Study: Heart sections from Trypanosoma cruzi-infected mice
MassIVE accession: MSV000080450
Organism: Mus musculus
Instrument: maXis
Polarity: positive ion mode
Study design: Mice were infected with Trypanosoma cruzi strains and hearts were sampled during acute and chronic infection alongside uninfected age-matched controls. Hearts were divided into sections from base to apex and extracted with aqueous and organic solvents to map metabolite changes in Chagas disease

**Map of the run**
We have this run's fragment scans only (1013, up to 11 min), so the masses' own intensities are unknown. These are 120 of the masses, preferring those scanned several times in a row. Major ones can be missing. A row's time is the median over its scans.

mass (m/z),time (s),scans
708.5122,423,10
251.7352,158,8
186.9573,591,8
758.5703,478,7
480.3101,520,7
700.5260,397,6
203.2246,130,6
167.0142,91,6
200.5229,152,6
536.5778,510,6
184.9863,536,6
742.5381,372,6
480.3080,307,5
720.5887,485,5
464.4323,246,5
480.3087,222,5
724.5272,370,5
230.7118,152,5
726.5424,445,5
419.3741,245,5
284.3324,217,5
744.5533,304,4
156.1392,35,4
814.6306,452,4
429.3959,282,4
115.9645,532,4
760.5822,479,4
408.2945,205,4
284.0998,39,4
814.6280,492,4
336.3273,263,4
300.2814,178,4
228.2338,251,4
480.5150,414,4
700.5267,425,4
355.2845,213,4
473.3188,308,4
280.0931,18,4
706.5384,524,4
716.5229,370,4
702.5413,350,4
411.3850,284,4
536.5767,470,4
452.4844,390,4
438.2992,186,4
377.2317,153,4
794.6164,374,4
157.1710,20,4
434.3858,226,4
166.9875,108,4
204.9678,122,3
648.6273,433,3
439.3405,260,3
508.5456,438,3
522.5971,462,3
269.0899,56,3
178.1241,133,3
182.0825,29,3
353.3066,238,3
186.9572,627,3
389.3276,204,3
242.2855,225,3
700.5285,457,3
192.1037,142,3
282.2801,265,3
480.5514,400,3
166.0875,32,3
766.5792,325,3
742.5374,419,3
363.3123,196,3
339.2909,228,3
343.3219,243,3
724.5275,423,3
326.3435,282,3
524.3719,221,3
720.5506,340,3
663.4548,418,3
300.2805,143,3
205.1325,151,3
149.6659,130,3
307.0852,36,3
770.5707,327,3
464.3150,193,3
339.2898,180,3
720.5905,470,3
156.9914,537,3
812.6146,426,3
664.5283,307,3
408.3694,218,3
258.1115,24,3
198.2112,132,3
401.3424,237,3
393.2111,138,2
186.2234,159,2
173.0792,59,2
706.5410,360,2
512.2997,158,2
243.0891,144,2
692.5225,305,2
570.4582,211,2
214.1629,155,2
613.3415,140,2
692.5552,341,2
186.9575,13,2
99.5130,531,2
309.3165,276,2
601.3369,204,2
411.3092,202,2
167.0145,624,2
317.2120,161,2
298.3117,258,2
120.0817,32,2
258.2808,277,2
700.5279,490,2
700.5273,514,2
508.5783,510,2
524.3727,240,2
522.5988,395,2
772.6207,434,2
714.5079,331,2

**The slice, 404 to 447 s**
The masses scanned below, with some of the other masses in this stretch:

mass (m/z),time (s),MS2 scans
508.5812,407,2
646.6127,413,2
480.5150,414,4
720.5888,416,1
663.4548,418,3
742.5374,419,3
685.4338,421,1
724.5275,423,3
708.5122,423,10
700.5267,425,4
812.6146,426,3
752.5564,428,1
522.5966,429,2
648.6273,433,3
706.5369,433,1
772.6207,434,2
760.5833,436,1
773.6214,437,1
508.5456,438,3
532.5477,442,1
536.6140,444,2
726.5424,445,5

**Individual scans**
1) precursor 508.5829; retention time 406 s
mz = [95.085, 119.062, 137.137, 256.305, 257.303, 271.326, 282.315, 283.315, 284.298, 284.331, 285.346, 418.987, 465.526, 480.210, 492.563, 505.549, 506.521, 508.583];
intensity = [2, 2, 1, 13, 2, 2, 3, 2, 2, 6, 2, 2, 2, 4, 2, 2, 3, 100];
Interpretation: Ion formula probably C35H74N+. A better scan would help confirm this.

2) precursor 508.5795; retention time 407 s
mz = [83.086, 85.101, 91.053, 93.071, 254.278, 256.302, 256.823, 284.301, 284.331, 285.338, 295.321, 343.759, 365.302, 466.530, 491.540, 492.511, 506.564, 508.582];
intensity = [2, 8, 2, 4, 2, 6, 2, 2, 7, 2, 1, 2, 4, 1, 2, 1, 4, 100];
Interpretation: Ion formula probably C35H74N+. A better scan would help confirm this.

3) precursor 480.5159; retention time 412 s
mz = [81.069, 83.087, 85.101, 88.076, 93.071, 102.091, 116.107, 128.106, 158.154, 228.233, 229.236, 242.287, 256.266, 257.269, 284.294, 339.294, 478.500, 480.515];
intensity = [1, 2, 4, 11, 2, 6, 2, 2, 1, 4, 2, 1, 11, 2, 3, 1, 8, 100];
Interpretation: C32H66NO+; most likely C32H65NO as [M+H]+. No structure assigned. Class: Fatty Acyls.
Peak formulas, by exact mass:
81.069 C6H9+
83.087 C6H11+
85.101 C6H13+
88.076 C4H10NO+
93.071 C7H9+
102.091 C5H12NO+
116.107 C6H14NO+
128.106 C7H14NO+
158.154 C9H20NO+
228.233 C14H30NO+
242.287 C16H36N+
256.266 C16H34NO+
284.294 C18H38NO+
480.515 precursor

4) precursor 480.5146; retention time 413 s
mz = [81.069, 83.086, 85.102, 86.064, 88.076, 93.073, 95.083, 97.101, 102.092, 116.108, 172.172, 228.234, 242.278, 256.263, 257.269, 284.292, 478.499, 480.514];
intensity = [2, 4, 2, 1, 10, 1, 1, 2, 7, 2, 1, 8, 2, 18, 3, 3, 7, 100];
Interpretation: C32H66NO+; most likely C32H65NO as [M+H]+. No structure assigned. Class: Fatty Acyls.
Peak formulas, by exact mass:
81.069 C6H9+
83.086 C6H11+
85.102 C6H13+
88.076 C4H10NO+
97.101 C7H13+
102.092 C5H12NO+
116.108 C6H14NO+
228.234 C14H30NO+
256.263 C16H34NO+
480.514 precursor

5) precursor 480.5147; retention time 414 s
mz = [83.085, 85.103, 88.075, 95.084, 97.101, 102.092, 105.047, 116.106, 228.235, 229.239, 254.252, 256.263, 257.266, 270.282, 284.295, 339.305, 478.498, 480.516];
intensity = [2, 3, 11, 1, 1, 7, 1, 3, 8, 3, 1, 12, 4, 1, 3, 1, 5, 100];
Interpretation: C32H66NO+; most likely C32H65NO as [M+H]+. No structure assigned.
Peak formulas, by exact mass:
83.085 C6H11+
85.103 C6H13+
88.075 C4H10NO+
95.084 C7H11+
97.101 C7H13+
102.092 C5H12NO+
116.106 C6H14NO+
228.235 C14H30NO+
256.263 C16H34NO+
270.282 C17H36NO+
284.295 C18H38NO+
480.516 precursor

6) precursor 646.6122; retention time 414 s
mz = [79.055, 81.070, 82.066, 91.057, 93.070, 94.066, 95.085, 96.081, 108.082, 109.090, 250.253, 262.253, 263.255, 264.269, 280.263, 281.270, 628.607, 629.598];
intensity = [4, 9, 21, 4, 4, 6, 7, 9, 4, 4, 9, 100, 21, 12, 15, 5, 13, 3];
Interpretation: C42H80NO3+; most likely C42H79NO3 as [M+H]+. No structure assigned.
Peak formulas, by exact mass:
81.070 C6H9+
82.066 C5H8N+
94.066 C6H8N+
95.085 C7H11+
96.081 C6H10N+
250.253 C17H32N+
262.253 C18H32N+
264.269 C18H34N+
280.263 C18H34NO+
628.607 C42H78NO2+ (H2O lost)

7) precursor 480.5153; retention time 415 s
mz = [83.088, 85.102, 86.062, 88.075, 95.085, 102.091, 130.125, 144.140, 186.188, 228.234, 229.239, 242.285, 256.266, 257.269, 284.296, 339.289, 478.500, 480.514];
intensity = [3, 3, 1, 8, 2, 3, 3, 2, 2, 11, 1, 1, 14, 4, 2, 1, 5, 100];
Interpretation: C32H66NO+; most likely C32H65NO as [M+H]+. No structure assigned.
Peak formulas, by exact mass:
85.102 C6H13+
86.062 C4H8NO+
88.075 C4H10NO+
95.085 C7H11+
102.091 C5H12NO+
144.140 C8H18NO+
228.234 C14H30NO+
242.285 C16H36N+
256.266 C16H34NO+
284.296 C18H38NO+
480.514 precursor

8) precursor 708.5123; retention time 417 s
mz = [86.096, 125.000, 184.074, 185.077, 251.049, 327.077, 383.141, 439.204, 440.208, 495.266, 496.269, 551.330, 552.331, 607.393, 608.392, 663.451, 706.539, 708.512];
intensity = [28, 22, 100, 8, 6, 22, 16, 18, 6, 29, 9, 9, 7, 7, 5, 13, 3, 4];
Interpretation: Losses from the precursor: C2H7N to 663.451. Fragments with one fitting formula: 86.096 C5H12N+.

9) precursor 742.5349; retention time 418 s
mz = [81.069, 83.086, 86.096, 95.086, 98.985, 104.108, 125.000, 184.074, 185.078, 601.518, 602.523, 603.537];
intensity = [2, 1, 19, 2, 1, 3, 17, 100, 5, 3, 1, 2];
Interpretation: The ion is C41H77NO8P+.
Peak formulas, by exact mass:
86.096 C5H12N+

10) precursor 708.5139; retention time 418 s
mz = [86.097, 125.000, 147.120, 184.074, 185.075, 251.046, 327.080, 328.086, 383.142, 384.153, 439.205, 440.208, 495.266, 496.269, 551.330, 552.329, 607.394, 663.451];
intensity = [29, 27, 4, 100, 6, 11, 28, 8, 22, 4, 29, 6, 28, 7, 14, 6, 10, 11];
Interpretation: Formula candidates: C37H75NO9P+, score 0.18. Losses from the precursor: C2H7N to 663.451. Fragments with one fitting formula: 86.097 C5H12N+.

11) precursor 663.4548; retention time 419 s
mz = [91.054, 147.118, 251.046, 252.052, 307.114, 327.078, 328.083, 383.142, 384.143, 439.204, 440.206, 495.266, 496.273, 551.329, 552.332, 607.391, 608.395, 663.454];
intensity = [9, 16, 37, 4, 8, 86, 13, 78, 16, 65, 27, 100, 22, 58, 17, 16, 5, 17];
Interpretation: [M+H]+ of C42H63O4P. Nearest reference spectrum Tris(2,4-di-tert-butylphenyl)phosphate, C(C)(C)(C)c1cc(C(C)(C)C)ccc1OP(=O)(Oc1ccc(C(C)(C)C)cc1C(C)(C)C)Oc1ccc(C(C)(C)C)cc1C(C)(C)C; the fit is partial, so an isomer is as likely.
Peak formulas, by exact mass:
383.142 C22H24O4P+
439.204 C26H32O4P+
495.266 C30H40O4P+
551.329 C34H48O4P+
607.391 C38H56O4P+ (C4H8 lost)
663.454 precursor

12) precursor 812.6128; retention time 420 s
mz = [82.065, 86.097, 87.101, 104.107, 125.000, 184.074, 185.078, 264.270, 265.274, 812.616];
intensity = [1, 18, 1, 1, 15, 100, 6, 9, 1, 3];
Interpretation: PC 38:3, C46H86NO8P, [M+H]+; phosphatidylcholine by its class-specific fragments.
Peak formulas, by exact mass:
86.097 C5H12N+
264.270 C18H34N+
812.616 precursor

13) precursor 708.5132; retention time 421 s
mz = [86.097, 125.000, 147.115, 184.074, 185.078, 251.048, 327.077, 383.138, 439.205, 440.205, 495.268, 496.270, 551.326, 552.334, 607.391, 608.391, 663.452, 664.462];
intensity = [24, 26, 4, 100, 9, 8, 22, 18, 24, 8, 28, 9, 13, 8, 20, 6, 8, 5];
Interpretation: Formula candidates: C37H75NO9P+, score 0.13. Fragments with one fitting formula: 86.097 C5H12N+.

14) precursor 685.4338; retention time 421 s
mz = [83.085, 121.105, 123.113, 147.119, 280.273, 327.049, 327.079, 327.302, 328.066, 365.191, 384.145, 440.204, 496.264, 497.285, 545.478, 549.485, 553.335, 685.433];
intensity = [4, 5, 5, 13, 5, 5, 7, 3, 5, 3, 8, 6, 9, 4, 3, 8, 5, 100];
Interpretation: Elutes with scan 11, and together they fit one molecule, C42H63O4P, as [M+H]+ there and [M+Na]+ here. From this scan alone: Fragments with one fitting formula: 83.085 C6H11+.

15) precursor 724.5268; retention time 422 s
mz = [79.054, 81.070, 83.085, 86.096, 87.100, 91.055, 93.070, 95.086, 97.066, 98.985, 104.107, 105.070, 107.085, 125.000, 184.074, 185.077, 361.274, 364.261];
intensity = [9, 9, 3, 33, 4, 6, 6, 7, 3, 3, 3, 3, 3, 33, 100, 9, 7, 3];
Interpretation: The ion is C41H75NO7P+.
Peak formulas, by exact mass:
79.054 C6H7+
81.070 C6H9+
86.096 C5H12N+
91.055 C7H7+
93.070 C7H9+
95.086 C7H11+
361.274 C23H37O3+

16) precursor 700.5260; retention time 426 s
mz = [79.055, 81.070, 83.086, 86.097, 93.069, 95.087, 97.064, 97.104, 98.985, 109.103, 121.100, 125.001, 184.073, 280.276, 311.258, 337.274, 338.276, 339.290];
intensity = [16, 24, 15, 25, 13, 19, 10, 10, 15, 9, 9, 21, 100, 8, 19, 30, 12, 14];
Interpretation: Ion formula probably C39H75NO7P+.
Peak formulas, by exact mass:
79.055 C6H7+
81.070 C6H9+
83.086 C6H11+
86.097 C5H12N+
93.069 C7H9+
95.087 C7H11+
97.064 C6H9O+
98.985 H4O4P+
109.103 C8H13+
121.100 C9H13+
311.258 C19H35O3+
337.274 C21H37O3+
339.290 C21H39O3+

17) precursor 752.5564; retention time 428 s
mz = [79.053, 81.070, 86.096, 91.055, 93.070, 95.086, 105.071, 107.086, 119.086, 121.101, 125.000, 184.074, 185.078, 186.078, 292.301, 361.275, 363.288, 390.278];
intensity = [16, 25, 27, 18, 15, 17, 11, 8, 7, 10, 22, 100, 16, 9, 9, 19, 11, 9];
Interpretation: Ion formula probably C43H79NO7P+. A better scan would help confirm this.
Peak formulas, by exact mass:
79.053 C6H7+
81.070 C6H9+
86.096 C5H12N+
91.055 C7H7+
93.070 C7H9+
95.086 C7H11+
105.071 C8H9+
107.086 C8H11+
119.086 C9H11+
121.101 C9H13+
292.301 C20H38N+
361.275 C23H37O3+
363.288 C23H39O3+

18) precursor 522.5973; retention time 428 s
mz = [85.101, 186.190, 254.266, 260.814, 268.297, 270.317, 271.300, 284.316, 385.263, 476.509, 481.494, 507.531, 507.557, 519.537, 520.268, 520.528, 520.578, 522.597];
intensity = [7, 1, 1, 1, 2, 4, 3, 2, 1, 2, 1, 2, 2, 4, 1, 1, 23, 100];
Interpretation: Ion formula probably C36H76N+.

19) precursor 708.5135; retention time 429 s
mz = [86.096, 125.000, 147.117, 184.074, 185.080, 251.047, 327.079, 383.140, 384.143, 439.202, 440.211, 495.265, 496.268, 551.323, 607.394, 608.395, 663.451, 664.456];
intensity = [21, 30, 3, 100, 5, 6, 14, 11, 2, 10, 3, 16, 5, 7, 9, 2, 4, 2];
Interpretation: Formula candidates: C37H75NO9P+, score 0.10. Fragments with one fitting formula: 86.096 C5H12N+.

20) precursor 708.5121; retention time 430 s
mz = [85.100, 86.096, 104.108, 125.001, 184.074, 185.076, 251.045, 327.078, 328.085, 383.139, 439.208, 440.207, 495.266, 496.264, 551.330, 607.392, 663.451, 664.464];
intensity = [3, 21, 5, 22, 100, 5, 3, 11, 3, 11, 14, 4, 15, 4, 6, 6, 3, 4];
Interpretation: Formula candidates: C37H75NO9P+, score 0.11. Fragments with one fitting formula: 104.108 C5H14NO+, 86.096 C5H12N+.

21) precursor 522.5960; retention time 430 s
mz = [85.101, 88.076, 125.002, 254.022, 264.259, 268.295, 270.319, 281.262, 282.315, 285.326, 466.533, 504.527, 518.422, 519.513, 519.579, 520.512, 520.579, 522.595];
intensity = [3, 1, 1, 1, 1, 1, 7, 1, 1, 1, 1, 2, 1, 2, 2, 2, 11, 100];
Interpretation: Ion formula probably C36H76N+.

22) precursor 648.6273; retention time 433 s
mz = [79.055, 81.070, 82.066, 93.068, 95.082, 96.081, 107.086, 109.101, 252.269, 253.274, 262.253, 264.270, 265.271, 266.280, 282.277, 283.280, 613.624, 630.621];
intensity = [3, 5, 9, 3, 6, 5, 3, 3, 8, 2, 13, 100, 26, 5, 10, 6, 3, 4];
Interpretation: [M+H]+ of Cer 18:1;O2/24:1, C42H81NO3 (rule-based lipid annotation).
Peak formulas, by exact mass:
81.070 C6H9+
82.066 C5H8N+
96.081 C6H10N+
252.269 C17H34N+
262.253 C18H32N+
264.270 C18H34N+
282.277 C18H36NO+

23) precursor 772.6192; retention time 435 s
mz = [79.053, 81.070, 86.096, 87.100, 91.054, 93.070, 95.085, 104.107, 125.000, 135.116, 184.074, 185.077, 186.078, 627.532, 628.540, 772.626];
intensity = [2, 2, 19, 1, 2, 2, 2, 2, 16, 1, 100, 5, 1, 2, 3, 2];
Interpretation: Level 3: PC O-36:2 | C44H86NO7P | [M+H]+.
Peak formulas, by exact mass:
86.096 C5H12N+
772.626 precursor

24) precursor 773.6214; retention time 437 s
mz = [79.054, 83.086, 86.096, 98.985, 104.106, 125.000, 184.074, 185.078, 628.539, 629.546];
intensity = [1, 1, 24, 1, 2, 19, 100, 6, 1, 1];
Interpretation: A weak lead: PC O-36:2, C44H86NO7P, [M+H]+. The selected precursor is its M+1 isotope peak.

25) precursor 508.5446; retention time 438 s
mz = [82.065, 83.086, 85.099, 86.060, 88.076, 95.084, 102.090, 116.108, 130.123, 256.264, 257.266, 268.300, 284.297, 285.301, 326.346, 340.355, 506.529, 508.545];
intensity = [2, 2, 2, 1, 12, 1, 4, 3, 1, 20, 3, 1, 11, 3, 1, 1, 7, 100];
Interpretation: C34H70NO+; most likely C34H69NO as [M+H]+. No structure assigned.
Candidates for C34H69NO [M+H]+, with the chance of each:
N-octadecylhexadecanamide, CCCCCCCCCCCCCCCCCCNC(=O)CCCCCCCCCCCCCCC 0.51
N-hexadecyloctadecanamide, CCCCCCCCCCCCCCCCCC(=O)NCCCCCCCCCCCCCCCC 0.10
not listed 0.39
Peak formulas, by exact mass:
82.065 C5H8N+
83.086 C6H11+
85.099 C6H13+
86.060 C4H8NO+
88.076 C4H10NO+
95.084 C7H11+
102.090 C5H12NO+
116.108 C6H14NO+
130.123 C7H16NO+
256.264 C16H34NO+
268.300 C18H38N+
284.297 C18H38NO+
326.346 C21H44NO+
340.355 C22H46NO+
508.545 precursor

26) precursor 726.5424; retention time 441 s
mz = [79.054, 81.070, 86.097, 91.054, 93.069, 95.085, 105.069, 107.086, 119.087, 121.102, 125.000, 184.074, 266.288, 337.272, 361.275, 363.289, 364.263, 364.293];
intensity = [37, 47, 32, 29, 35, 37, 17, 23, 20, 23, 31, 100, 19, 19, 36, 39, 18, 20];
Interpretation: Ion formula probably C41H77NO7P+. A better scan would help confirm this.
Peak formulas, by exact mass:
79.054 C6H7+
81.070 C6H9+
86.097 C5H12N+
91.054 C7H7+
93.069 C7H9+
95.085 C7H11+
105.069 C8H9+
107.086 C8H11+
119.087 C9H11+
121.102 C9H13+
337.272 C21H37O3+
361.275 C23H37O3+
363.289 C23H39O3+

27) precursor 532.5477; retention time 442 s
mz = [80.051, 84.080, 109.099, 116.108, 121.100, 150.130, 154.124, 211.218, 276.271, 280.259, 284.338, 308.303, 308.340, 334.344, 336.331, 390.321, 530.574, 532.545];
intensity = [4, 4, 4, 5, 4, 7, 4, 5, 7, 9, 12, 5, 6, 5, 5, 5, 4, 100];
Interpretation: Fragments with one fitting formula: 84.080 C5H10N+, 80.051 C5H6N+.

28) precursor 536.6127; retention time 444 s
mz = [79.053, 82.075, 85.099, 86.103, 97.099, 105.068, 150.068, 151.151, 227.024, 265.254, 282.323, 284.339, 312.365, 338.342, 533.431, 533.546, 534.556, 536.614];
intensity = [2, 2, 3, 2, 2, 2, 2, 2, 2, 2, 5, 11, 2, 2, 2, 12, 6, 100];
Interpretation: Ion formula probably C37H78N+. A better scan would help confirm this.

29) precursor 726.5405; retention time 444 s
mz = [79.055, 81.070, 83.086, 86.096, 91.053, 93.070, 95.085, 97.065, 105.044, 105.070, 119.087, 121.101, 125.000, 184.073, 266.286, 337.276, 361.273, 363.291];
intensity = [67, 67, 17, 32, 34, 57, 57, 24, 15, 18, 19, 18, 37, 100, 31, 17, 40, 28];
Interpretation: Ion formula probably C41H77NO7P+. A better scan would help confirm this.
Peak formulas, by exact mass:
79.055 C6H7+
81.070 C6H9+
83.086 C6H11+
86.096 C5H12N+
91.053 C7H7+
93.070 C7H9+
95.085 C7H11+
97.065 C6H9O+
105.070 C8H9+
119.087 C9H11+
121.101 C9H13+
266.286 C18H36N+
337.276 C21H37O3+
361.273 C23H37O3+
363.291 C23H39O3+

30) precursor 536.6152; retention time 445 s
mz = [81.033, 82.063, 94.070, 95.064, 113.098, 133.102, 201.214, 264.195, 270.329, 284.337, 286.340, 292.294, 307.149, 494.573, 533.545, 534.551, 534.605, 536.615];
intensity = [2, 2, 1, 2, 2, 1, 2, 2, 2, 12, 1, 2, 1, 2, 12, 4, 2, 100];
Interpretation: Ion formula probably C37H78N+. A better scan would help confirm this.

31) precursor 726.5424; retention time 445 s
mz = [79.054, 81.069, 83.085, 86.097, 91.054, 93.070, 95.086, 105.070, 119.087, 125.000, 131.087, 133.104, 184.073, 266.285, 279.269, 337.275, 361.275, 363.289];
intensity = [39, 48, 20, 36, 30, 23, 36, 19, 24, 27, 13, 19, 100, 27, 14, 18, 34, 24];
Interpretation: Ion formula probably C41H77NO7P+. A better scan would help confirm this.
Peak formulas, by exact mass:
79.054 C6H7+
81.069 C6H9+
83.085 C6H11+
86.097 C5H12N+
91.054 C7H7+
93.070 C7H9+
95.086 C7H11+
105.070 C8H9+
119.087 C9H11+
131.087 C10H11+
266.285 C18H36N+
279.269 C19H35O+
337.275 C21H37O3+
361.275 C23H37O3+
363.289 C23H39O3+

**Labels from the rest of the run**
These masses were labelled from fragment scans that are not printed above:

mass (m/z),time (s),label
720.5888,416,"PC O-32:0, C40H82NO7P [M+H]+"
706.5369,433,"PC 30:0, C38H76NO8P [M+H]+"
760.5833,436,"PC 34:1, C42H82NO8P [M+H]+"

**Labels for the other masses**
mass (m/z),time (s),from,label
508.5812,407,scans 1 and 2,tentatively C35H74N+
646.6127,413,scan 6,probably C42H79NO3 [M+H]+
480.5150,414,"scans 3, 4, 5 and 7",probably C32H65NO [M+H]+
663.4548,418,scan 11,"tentatively Tris(2,4-di-tert-butylphenyl)phosphate or an isomer, C42H63O4P [M+H]+, usually a lab contaminant"
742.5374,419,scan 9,C41H77NO8P+
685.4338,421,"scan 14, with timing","probably [M+Na]+ of the molecule that gives 663.4548 (tentatively Tris(2,4-di-tert-butylphenyl)phosphate or an isomer), usually a lab contaminant"
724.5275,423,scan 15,C41H75NO7P+
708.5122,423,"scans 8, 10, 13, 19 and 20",unknown
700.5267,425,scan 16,tentatively C39H75NO7P+
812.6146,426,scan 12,"PC 38:3, C46H86NO8P [M+H]+"
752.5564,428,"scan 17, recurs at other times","tentatively C43H79NO7P+ (perhaps background, or a peak's tail)"
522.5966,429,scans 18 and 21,tentatively C36H76N+
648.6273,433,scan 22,"Cer 18:1;O2/24:1, C42H81NO3 [M+H]+"
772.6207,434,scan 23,"PC O-36:2, C44H86NO7P [M+H]+"
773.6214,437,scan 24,perhaps an isotope peak of C44H87NO7P+
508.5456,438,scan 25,probably C34H69NO [M+H]+
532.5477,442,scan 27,unknown
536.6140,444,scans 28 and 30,tentatively C37H78N+
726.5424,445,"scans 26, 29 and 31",tentatively C41H77NO7P+

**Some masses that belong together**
- At 418 s, 2 masses probably come from one molecule, tentatively Tris(2,4-di-tert-butylphenyl)phosphate or an isomer (C42H63O4P), usually a lab contaminant: 663.4548 [M+H]+ and 685.4338 [M+Na]+.